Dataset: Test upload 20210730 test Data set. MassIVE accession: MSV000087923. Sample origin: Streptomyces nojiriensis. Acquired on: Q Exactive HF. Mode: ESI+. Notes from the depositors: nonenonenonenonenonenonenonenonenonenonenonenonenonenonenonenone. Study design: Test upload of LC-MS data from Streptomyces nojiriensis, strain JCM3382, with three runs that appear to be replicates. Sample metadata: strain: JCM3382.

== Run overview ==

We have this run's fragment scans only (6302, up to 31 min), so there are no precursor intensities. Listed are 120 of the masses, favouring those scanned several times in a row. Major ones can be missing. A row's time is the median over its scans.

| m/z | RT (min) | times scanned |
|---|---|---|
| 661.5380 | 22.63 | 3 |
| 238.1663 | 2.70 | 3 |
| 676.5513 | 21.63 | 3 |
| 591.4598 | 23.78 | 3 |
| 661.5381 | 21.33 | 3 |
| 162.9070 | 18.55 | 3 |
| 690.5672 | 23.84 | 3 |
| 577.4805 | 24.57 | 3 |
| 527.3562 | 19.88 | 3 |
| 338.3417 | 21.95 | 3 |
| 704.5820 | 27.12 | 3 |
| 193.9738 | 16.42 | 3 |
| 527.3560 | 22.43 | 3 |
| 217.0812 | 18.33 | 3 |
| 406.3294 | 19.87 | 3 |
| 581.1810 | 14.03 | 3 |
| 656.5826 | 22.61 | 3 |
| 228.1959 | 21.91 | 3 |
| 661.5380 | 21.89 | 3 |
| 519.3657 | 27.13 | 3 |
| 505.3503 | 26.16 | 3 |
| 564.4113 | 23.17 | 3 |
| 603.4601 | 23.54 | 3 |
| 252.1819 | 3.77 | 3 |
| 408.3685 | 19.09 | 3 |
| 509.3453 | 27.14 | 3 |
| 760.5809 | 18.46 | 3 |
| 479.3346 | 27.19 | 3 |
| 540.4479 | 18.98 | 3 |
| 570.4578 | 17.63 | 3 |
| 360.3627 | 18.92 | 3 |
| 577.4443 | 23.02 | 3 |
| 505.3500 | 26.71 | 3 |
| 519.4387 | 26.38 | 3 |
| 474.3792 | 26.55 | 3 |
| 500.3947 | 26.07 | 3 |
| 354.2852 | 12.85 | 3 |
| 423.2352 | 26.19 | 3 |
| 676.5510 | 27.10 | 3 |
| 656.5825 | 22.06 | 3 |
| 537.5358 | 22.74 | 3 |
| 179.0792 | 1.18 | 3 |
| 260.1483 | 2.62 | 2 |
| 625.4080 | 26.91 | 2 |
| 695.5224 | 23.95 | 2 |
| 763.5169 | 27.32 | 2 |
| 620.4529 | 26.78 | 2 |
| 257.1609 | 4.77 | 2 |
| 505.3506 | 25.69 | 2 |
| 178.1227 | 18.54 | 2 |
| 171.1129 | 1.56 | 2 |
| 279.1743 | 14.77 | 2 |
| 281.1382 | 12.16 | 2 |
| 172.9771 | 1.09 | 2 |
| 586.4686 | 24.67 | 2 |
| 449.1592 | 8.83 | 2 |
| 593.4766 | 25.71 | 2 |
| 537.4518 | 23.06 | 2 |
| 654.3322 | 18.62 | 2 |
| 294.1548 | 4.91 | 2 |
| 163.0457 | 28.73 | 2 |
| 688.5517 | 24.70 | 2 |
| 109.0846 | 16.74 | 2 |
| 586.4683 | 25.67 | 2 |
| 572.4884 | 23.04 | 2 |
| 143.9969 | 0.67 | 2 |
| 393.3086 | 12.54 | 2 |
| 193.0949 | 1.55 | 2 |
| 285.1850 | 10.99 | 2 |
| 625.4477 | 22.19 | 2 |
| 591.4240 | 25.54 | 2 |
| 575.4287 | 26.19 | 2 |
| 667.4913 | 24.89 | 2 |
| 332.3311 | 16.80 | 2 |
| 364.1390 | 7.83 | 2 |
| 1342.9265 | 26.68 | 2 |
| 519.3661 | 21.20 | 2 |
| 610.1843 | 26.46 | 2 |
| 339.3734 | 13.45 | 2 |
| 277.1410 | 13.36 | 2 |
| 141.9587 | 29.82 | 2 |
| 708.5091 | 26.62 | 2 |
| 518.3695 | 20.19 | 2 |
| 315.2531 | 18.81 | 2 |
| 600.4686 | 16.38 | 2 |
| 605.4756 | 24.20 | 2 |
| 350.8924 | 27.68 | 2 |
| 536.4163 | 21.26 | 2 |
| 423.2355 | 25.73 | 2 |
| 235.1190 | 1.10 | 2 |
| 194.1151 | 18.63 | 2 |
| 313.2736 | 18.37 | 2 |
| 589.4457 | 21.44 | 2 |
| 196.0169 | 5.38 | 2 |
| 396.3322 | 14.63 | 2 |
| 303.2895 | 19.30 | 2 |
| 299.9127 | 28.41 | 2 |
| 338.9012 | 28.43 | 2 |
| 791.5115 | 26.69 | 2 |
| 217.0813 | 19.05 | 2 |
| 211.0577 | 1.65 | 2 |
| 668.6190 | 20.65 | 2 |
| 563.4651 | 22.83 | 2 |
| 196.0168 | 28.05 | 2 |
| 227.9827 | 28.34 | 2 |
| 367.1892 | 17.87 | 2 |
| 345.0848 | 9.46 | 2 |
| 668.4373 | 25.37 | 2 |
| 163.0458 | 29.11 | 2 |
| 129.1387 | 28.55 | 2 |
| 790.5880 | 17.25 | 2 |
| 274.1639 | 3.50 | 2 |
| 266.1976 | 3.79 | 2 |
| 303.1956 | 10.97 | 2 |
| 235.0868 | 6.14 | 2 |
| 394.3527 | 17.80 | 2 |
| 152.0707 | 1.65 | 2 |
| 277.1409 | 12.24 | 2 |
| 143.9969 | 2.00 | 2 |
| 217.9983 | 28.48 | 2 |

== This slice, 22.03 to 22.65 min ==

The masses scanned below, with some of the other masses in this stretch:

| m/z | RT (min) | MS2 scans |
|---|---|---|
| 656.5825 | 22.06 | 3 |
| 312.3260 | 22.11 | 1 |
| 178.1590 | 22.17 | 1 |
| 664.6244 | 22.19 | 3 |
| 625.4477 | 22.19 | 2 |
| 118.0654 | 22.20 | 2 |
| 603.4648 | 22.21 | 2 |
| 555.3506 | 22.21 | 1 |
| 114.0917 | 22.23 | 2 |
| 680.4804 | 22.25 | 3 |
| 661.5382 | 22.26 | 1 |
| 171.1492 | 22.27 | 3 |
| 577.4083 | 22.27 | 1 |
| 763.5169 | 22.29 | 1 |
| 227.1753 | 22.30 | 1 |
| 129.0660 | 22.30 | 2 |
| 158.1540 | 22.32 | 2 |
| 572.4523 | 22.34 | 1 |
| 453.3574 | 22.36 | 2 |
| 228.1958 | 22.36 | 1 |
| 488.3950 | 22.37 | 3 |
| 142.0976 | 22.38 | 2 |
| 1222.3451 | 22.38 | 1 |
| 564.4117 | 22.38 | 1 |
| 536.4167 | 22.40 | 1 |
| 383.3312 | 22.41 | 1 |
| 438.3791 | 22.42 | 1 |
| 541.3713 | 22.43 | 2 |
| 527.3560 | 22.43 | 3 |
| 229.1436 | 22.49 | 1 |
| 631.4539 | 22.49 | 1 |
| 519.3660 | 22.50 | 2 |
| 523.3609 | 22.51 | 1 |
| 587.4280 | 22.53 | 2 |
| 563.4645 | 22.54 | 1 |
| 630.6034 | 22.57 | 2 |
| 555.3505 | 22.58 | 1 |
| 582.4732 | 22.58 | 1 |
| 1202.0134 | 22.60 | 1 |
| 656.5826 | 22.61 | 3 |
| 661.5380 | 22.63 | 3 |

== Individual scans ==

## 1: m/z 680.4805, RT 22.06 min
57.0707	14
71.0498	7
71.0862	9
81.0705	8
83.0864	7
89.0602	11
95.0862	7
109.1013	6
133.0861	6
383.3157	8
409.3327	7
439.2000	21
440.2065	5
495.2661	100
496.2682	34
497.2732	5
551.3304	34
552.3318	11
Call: [M+NH4]+ of C42H63O4P; a weak lead is Tris(2,4-di-tert-butylphenyl)phosphate, CC(C)(C)c1ccc(OP(=O)(Oc2ccc(C(C)(C)C)cc2C(C)(C)C)Oc2ccc(C(C)(C)C)cc2C(C)(C)C)c(C(C)(C)C)c1 or something close to it. (p = 0.54).
Candidates for C42H63O4P [M+NH4]+, with the chance of each:
- Tris(2,4-di-tert-butylphenyl)phosphate, CC(C)(C)c1ccc(OP(=O)(Oc2ccc(C(C)(C)C)cc2C(C)(C)C)Oc2ccc(C(C)(C)C)cc2C(C)(C)C)c(C(C)(C)C)c1: 0.10
- tris(3,5-ditert-butylphenyl) phosphate, CC(C)(C)c1cc(OP(=O)(Oc2cc(C(C)(C)C)cc(C(C)(C)C)c2)Oc2cc(C(C)(C)C)cc(C(C)(C)C)c2)cc(C(C)(C)C)c1: 0.03
- not listed: 0.87
Assigned peaks:
- 551.3304 = C34H48O4P+ (C8H19N lost)
- 495.2661 = C30H40O4P+ (C12H27N lost)
- 109.1013 = C8H13+
- 95.0862 = C7H11+
- 83.0864 = C6H11+
- 81.0705 = C6H9+
- 71.0862 = C5H11+
- 71.0498 = C4H7O+
- 57.0707 = C4H9+

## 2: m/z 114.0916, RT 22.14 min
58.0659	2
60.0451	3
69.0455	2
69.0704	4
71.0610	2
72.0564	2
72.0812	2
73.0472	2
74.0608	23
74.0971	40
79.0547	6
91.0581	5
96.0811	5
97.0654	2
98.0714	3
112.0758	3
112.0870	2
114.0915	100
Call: Tentative composition C6H12NO+. (p = 0.84).
Assigned peaks:
- 97.0654 = C6H9O+ (NH3 lost)
- 96.0811 = C6H10N+ (H2O lost)
- 79.0547 = C6H7+ (H2O + NH3 lost)
- 74.0608 = C3H8NO+ (C3H4 lost)
- 72.0812 = C4H10N+ (C2H2O lost)
- 69.0704 = C5H9+ (CH3NO lost)
- 60.0451 = C2H6NO+ (C4H6 lost)
- 58.0659 = C3H8N+ (C3H4O lost)

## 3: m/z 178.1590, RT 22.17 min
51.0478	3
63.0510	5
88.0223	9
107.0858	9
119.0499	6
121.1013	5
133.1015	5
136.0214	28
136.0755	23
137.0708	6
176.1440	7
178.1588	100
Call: Tentative composition C12H20N+. The call may need more than this one scan.

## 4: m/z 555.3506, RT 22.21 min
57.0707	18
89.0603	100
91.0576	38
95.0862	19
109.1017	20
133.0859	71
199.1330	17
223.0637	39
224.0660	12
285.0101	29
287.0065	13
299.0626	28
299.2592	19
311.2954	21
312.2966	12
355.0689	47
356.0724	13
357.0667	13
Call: Tentative composition C26H47N6O7+. The call may need more than this one scan. (p = 0.73).
Assigned peaks:
- 311.2954 = C20H39O2+
- 299.2592 = C18H35O3+
- 299.0626 = C10H11N4O7+
- 223.0637 = C14H9NO2+•
- 199.1330 = C11H19O3+
- 109.1017 = C8H13+
- 95.0862 = C7H11+
- 57.0707 = C4H9+

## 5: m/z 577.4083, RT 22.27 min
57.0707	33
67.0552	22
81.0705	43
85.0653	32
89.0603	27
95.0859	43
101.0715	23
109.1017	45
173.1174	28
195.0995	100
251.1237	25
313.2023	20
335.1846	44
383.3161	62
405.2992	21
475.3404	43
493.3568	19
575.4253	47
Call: Likely formula C32H58O7 ([M+Na]+, ion C32H58NaO7+). This ion alone may not settle the call. (p = 0.81).
Assigned peaks:
- 475.3404 = C27H48NaO5+ (C5H10O2 lost)
- 405.2992 = C23H42NaO4+ (C9H16O3 lost)
- 383.3161 = C23H43O4+ (C9H15NaO3 lost)
- 313.2023 = C17H29O5+
- 195.0995 = C9H16NaO3+
- 173.1174 = C9H17O3+
- 109.1017 = C8H13+
- 95.0859 = C7H11+
- 85.0653 = C5H9O+
- 81.0705 = C6H9+
- 67.0552 = C5H7+
- 57.0707 = C4H9+

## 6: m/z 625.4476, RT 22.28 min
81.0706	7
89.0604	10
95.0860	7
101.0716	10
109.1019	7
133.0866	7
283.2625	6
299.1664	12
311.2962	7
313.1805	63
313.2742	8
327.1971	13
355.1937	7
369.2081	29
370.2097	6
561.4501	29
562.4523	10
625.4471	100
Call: Small ions: 133.0866 C6H13O3+, 101.0716 C4H9N2O+, 95.0860 C7H11+. No formula scored well. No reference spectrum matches.

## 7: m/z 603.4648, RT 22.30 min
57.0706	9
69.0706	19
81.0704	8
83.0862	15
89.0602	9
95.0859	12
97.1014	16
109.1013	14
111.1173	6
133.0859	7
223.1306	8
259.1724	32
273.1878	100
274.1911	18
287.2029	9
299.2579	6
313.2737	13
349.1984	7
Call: Small ions: 133.0859 C6H13O3+, 111.1173 C8H15+, 109.1013 C8H13+, 97.1014 C7H13+, 95.0859 C7H11+, 89.0602 C4H9O2+, 81.0704 C6H9+. No formula scored well. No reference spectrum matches.

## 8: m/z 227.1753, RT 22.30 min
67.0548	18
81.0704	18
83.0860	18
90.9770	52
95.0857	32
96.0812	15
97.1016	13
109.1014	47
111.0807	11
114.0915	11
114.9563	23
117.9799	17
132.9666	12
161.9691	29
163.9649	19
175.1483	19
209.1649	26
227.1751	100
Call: Tentative composition C12H23N2O2+. (p = 0.84).
Assigned peaks:
- 227.1751 = C12H23N2O2+ precursor
- 209.1649 = C12H21N2O+ (H2O lost)
- 114.0915 = C6H12NO+ (C6H11NO lost)
- 111.0807 = C7H11O+ (C5H12N2O lost)
- 109.1014 = C8H13+ (C4H10N2O2 lost)
- 97.1016 = C7H13+ (C5H10N2O2 lost)
- 96.0812 = C6H10N+ (C6H13NO2 lost)
- 95.0857 = C7H11+ (C5H12N2O2 lost)
- 83.0860 = C6H11+ (C6H12N2O2 lost)
- 81.0704 = C6H9+ (C6H14N2O2 lost)
- 67.0548 = C5H7+ (C7H16N2O2 lost)

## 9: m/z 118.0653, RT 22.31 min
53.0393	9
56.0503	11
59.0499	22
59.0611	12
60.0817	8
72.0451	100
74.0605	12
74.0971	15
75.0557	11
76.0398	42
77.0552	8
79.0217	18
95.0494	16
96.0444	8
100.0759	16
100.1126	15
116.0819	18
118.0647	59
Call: Tentative composition C8H8N+. The call may need more than this one scan. Some main peaks are unassigned, so the spectrum may be mixed.

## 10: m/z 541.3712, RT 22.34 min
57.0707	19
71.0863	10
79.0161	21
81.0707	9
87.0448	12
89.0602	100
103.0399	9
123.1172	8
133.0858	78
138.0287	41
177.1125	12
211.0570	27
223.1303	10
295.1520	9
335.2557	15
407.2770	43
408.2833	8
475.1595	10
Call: Small ions: 133.0858 C6H13O3+, 123.1172 C9H15+, 89.0602 C4H9O2+. Ranked ion formulas (unconfirmed): C28H54NaO8+, score 0.21. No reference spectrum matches.

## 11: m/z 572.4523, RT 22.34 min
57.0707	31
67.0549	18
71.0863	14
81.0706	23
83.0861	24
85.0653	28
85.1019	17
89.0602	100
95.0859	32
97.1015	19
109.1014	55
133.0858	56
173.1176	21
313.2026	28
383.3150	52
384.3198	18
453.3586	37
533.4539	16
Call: Tentative composition C32H62NO7+.
Assigned peaks:
- 453.3586 = C27H49O5+ (C5H13NO2 lost)
- 173.1176 = C9H17O3+
- 109.1014 = C8H13+
- 97.1015 = C7H13+
- 95.0859 = C7H11+
- 85.1019 = C6H13+
- 85.0653 = C5H9O+
- 83.0861 = C6H11+
- 81.0706 = C6H9+
- 71.0863 = C5H11+
- 67.0549 = C5H7+
- 57.0707 = C4H9+

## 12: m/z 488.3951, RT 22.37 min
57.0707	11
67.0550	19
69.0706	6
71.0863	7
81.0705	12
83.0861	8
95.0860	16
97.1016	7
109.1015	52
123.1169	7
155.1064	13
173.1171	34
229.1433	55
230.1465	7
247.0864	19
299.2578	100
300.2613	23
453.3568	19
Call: Tentative composition C27H54NO6+.
Assigned peaks:
- 299.2578 = C18H35O3+ (C9H19NO3 lost)
- 229.1433 = C12H21O4+
- 173.1171 = C9H17O3+
- 155.1064 = C9H15O2+
- 123.1169 = C9H15+
- 109.1015 = C8H13+
- 97.1016 = C7H13+
- 95.0860 = C7H11+
- 83.0861 = C6H11+
- 81.0705 = C6H9+
- 71.0863 = C5H11+
- 69.0706 = C5H9+
- 67.0550 = C5H7+
- 57.0707 = C4H9+

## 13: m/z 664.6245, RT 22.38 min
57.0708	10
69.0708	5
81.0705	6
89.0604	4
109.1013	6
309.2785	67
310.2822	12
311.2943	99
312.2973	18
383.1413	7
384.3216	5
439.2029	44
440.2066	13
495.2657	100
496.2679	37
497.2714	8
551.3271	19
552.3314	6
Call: Likely formula C42H82NO4 ([M]+, ion C42H82NO4+). Some main peaks are unassigned, so the spectrum may be mixed.

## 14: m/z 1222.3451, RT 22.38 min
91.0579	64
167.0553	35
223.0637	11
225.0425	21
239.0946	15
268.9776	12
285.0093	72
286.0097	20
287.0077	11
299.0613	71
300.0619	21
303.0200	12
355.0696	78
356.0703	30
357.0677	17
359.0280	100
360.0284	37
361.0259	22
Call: Reads as siloxane background ion. (p = 0.95)

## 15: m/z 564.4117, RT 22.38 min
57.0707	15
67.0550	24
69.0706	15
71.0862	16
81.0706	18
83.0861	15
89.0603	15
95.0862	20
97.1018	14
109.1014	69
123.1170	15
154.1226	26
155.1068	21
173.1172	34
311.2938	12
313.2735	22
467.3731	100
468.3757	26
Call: Ranked ion formulas (unconfirmed): C29H58NO9+, score 0.51. Assuming C29H58NO9+: assigned ions: 467.3731 C28H51O5+, 313.2735 C19H37O3+, 173.1172 C9H17O3+, 155.1068 C9H15O2+, 154.1226 C9H16NO+, 123.1170 C9H15+, 109.1014 C8H13+, 97.1018 C7H13+, 95.0862 C7H11+, 89.0603 C4H9O2+, 83.0861 C6H11+, 81.0706 C6H9+, 71.0862 C5H11+, 69.0706 C5H9+, 67.0550 C5H7+, 57.0707 C4H9+. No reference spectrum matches.

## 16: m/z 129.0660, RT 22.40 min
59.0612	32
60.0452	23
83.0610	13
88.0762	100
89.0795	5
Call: Ion formula C5H9N2O2+; adduct and structure open. Some main peaks are unassigned, so the spectrum may be mixed.

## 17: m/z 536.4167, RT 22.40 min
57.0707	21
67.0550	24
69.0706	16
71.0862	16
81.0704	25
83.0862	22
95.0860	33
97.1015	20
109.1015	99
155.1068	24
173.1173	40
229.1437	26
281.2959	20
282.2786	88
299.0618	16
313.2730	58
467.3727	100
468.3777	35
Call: Small ions: 173.1173 C9H17O3+, 155.1068 C9H15O2+, 109.1015 C8H13+, 97.1015 C7H13+, 95.0860 C7H11+, 83.0862 C6H11+, 81.0704 C6H9+. No formula scored well. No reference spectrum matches.

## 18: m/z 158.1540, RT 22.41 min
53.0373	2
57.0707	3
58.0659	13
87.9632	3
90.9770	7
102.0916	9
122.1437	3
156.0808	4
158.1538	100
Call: Likely formula C9H19NO ([M+H]+, ion C9H20NO+). (p = 0.96).
Candidates for C9H19NO [M+H]+, with the chance of each:
- 2,2,6,6-Tetramethyl-4-piperidinol, CC1(C)CC(O)CC(C)(C)N1: 0.20
- not listed: 0.80
Assigned peaks:
- 158.1538 = C9H20NO+ precursor
- 102.0916 = C5H12NO+ (C4H8 lost)
- 58.0659 = C3H8N+ (C6H12O lost)
- 57.0707 = C4H9+ (C5H11NO lost)

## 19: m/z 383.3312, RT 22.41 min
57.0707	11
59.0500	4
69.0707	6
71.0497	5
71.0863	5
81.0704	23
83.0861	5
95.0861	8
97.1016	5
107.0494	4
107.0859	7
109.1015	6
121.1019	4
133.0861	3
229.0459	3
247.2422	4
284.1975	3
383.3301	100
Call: [M+H]+ of C27H42O; a weak lead is 3,5-cholestadien-7-one, CC(C)CCCC(C)C1CCC2C3C(=O)C=C4C=CCCC4(C)C3CCC12C or something close to it. (p = 0.51).
Candidates for C27H42O [M+H]+, with the chance of each:
- 3,5-cholestadien-7-one, CC(C)CCCC(C)C1CCC2C3C(=O)C=C4C=CCCC4(C)C3CCC12C: 0.22
- CC(C)CCCC(C)C1CCC2C3=CC=C4CC(=O)CCC4(C)C3CCC21C: 0.20
- CC(C)CCCC(C)C1CCC2C3=CC(=O)C4CC=CCC4(C)C3CCC21C: 0.06
- not listed: 0.52
Assigned peaks:
- 383.3301 = C27H43O+ precursor
- 247.2422 = C18H31+ (C9H12O lost)
- 121.1019 = C9H13+
- 109.1015 = C8H13+
- 107.0859 = C8H11+
- 107.0494 = C7H7O+
- 97.1016 = C7H13+
- 95.0861 = C7H11+
- 83.0861 = C6H11+
- 81.0704 = C6H9+
- 71.0863 = C5H11+
- 71.0497 = C4H7O+
- 69.0707 = C5H9+
- 59.0500 = C3H7O+
- 57.0707 = C4H9+

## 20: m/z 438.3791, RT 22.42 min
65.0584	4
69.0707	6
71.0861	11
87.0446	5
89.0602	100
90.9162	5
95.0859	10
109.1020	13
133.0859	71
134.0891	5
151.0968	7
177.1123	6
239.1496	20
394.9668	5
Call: Likely formula C23H48O6 ([M+NH4]+, ion C23H52NO6+). (p = 0.87). Likely class: Organooxygen compounds.
Candidates for C23H48O6 [M+NH4]+, with the chance of each:
- 2-[2-[2-[2-(2-tridecoxyethoxy)ethoxy]ethoxy]ethoxy]ethanol, CCCCCCCCCCCCCOCCOCCOCCOCCOCCO: 0.13
- CCCCCCCCCCCC(C)OCCOCCOCCOCCOCCO (in silico): 0.08
- CCCCCCCC(CCCCC)OCCOCCOCCOCCOCCO: 0.03
- not listed: 0.76
Assigned peaks:
- 239.1496 = C10H23O6+ (C13H29N lost)
- 151.0968 = C6H15O4+
- 109.1020 = C8H13+
- 95.0859 = C7H11+
- 87.0446 = C4H7O2+
- 71.0861 = C5H11+
- 69.0707 = C5H9+

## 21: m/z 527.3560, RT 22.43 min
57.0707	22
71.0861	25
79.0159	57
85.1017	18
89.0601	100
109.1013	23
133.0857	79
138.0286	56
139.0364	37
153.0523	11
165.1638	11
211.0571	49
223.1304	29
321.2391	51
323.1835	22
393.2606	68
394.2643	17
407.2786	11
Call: Small ions: 165.1638 C12H21+, 109.1013 C8H13+, 89.0601 C4H9O2+, 85.1017 C6H13+, 71.0861 C5H11+. No formula scored well. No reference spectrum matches.

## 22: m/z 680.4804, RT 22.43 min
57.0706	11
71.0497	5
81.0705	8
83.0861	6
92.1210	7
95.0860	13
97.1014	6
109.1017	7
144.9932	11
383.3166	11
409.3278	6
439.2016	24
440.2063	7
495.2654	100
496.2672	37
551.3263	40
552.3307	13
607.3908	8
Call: Tentative composition C42H67NO4P+.

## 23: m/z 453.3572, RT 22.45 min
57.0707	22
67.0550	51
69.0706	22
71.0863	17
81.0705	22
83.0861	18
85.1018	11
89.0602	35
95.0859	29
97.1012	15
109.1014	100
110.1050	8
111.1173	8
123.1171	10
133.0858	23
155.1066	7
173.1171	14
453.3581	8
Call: Small ions: 155.1066 C9H15O2+, 133.0858 C6H13O3+, 123.1171 C9H15+, 111.1173 C8H15+, 109.1014 C8H13+, 97.1012 C7H13+, 95.0859 C7H11+, 89.0602 C4H9O2+, 85.1018 C6H13+, 83.0861 C6H11+, 81.0705 C6H9+. No formula scored well. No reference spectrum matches.

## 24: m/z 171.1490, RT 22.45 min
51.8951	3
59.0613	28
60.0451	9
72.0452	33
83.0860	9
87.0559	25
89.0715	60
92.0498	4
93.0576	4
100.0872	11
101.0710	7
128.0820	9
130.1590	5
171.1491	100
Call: Likely formula C9H18N2O ([M+H]+, ion C9H19N2O+). (p = 0.87).
Assigned peaks:
- 171.1491 = C9H19N2O+ precursor
- 101.0710 = C4H9N2O+ (C5H10 lost)
- 92.0498 = C6H6N+
- 89.0715 = C3H9N2O+ (C6H10 lost)
- 87.0559 = C3H7N2O+ (C6H12 lost)
- 83.0860 = C6H11+ (C3H8N2O lost)
- 72.0452 = C3H6NO+ (C6H13N lost)
- 60.0451 = C2H6NO+ (C7H13N lost)
- 59.0613 = C2H7N2+ (C7H12O lost)

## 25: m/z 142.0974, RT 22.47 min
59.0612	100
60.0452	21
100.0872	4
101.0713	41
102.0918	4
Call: Ion formula C6H12N3O+; adduct and structure open. (p = 0.99).
Assigned peaks:
- 101.0713 = C4H9N2O+ (C2H3N lost)
- 100.0872 = C4H10N3+ (C2H2O lost)
- 60.0452 = C2H6NO+ (C4H6N2 lost)
- 59.0612 = C2H7N2+ (C4H5NO lost)

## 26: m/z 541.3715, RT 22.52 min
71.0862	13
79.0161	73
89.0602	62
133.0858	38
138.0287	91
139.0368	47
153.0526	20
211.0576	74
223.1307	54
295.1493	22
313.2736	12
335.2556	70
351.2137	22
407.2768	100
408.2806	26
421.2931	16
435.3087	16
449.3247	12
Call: Small ions: 133.0858 C6H13O3+, 89.0602 C4H9O2+. Ranked ion formulas (unconfirmed): C28H54NaO8+, score 0.28. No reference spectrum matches.

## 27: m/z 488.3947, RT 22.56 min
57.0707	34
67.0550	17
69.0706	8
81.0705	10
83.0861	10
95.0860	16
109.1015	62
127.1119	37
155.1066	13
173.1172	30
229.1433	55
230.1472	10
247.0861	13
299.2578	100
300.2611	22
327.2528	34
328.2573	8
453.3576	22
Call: Tentative composition C27H54NO6+.
Assigned peaks:
- 453.3576 = C27H49O5+ (H2O + NH3 lost)
- 327.2528 = C19H35O4+ (C8H19NO2 lost)
- 299.2578 = C18H35O3+ (C9H19NO3 lost)
- 229.1433 = C12H21O4+
- 173.1172 = C9H17O3+
- 155.1066 = C9H15O2+
- 127.1119 = C8H15O+
- 109.1015 = C8H13+
- 95.0860 = C7H11+
- 83.0861 = C6H11+
- 81.0705 = C6H9+
- 69.0706 = C5H9+
- 67.0550 = C5H7+
- 57.0707 = C4H9+

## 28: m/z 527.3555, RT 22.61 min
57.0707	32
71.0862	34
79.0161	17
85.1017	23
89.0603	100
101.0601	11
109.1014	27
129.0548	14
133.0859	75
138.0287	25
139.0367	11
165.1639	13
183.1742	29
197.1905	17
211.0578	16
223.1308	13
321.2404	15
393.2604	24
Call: Small ions: 165.1639 C12H21+, 133.0859 C6H13O3+, 129.0548 C6H9O3+, 109.1014 C8H13+, 101.0601 C5H9O2+, 89.0603 C4H9O2+, 85.1017 C6H13+. No formula scored well. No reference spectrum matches.

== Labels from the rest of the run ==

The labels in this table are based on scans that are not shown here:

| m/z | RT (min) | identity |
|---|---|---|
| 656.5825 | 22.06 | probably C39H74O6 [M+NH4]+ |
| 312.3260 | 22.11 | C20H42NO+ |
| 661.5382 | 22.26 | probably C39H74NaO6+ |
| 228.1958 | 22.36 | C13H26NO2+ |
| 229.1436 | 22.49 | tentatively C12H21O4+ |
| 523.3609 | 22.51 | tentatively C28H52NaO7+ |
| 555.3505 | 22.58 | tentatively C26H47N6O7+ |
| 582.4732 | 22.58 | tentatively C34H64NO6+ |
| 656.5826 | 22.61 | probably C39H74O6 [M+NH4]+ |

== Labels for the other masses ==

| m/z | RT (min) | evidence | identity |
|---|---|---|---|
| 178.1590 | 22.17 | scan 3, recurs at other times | tentatively C12H20N+ (perhaps background, or a peak's tail) |
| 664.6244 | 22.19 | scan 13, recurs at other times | probably C42H82NO4 [M]+ (the spectrum may be mixed) (perhaps background, or a peak's tail) |
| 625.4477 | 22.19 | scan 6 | unknown |
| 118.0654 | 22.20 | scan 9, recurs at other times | tentatively C8H8N+ (the spectrum may be mixed) (perhaps background, or a peak's tail) |
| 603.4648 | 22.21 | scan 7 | unknown |
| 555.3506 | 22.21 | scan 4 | tentatively C26H47N6O7+ |
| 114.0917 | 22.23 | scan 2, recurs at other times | tentatively C6H12NO+ (perhaps background, or a peak's tail) |
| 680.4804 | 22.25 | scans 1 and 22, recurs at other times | tentatively Tris(2,4-di-tert-butylphenyl)phosphate or an isomer, C42H63O4P [M+NH4]+, usually a lab contaminant (perhaps background, or a peak's tail) |
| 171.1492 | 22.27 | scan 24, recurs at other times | probably C9H18N2O [M+H]+ (perhaps background, or a peak's tail) |
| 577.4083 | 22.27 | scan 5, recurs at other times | probably C32H58O7 [M+Na]+ (perhaps background, or a peak's tail) |
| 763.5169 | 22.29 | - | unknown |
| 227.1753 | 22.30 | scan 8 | tentatively C12H23N2O2+ |
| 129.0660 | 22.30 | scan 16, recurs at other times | probably C5H9N2O2+ (the spectrum may be mixed) (perhaps background, or a peak's tail) |
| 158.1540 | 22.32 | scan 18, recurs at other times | probably C9H19NO [M+H]+ (perhaps background, or a peak's tail) |
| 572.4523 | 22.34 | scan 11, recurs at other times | tentatively C32H62NO7+ (perhaps background, or a peak's tail) |
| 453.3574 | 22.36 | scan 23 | unknown |
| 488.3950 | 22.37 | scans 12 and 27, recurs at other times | tentatively C27H54NO6+ (perhaps background, or a peak's tail) |
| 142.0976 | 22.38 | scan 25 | C6H12N3O+ |
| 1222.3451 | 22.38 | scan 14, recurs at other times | probably a siloxane background ion (perhaps background, or a peak's tail) |
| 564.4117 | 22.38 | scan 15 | unknown |
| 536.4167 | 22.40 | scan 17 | unknown |
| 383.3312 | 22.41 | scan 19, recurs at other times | tentatively 3,5-cholestadien-7-one or an isomer, C27H42O [M+H]+ (perhaps background, or a peak's tail) |
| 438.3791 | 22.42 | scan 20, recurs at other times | probably C23H48O6 [M+NH4]+ (perhaps background, or a peak's tail) |
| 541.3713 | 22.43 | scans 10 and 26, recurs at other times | unknown (perhaps background, or a peak's tail) |
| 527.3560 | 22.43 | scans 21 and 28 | unknown |
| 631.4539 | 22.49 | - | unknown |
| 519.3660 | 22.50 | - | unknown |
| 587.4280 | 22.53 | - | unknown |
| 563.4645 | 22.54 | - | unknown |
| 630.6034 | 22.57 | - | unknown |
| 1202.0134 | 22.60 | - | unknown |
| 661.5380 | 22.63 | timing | probably [M+Na]+ of the molecule that gives 656.5826 (C39H74O6) |

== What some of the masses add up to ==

- At 22.61 min, 2 masses probably come from one molecule, C39H74O6: 656.5826 [M+NH4]+ and 661.5380 [M+Na]+.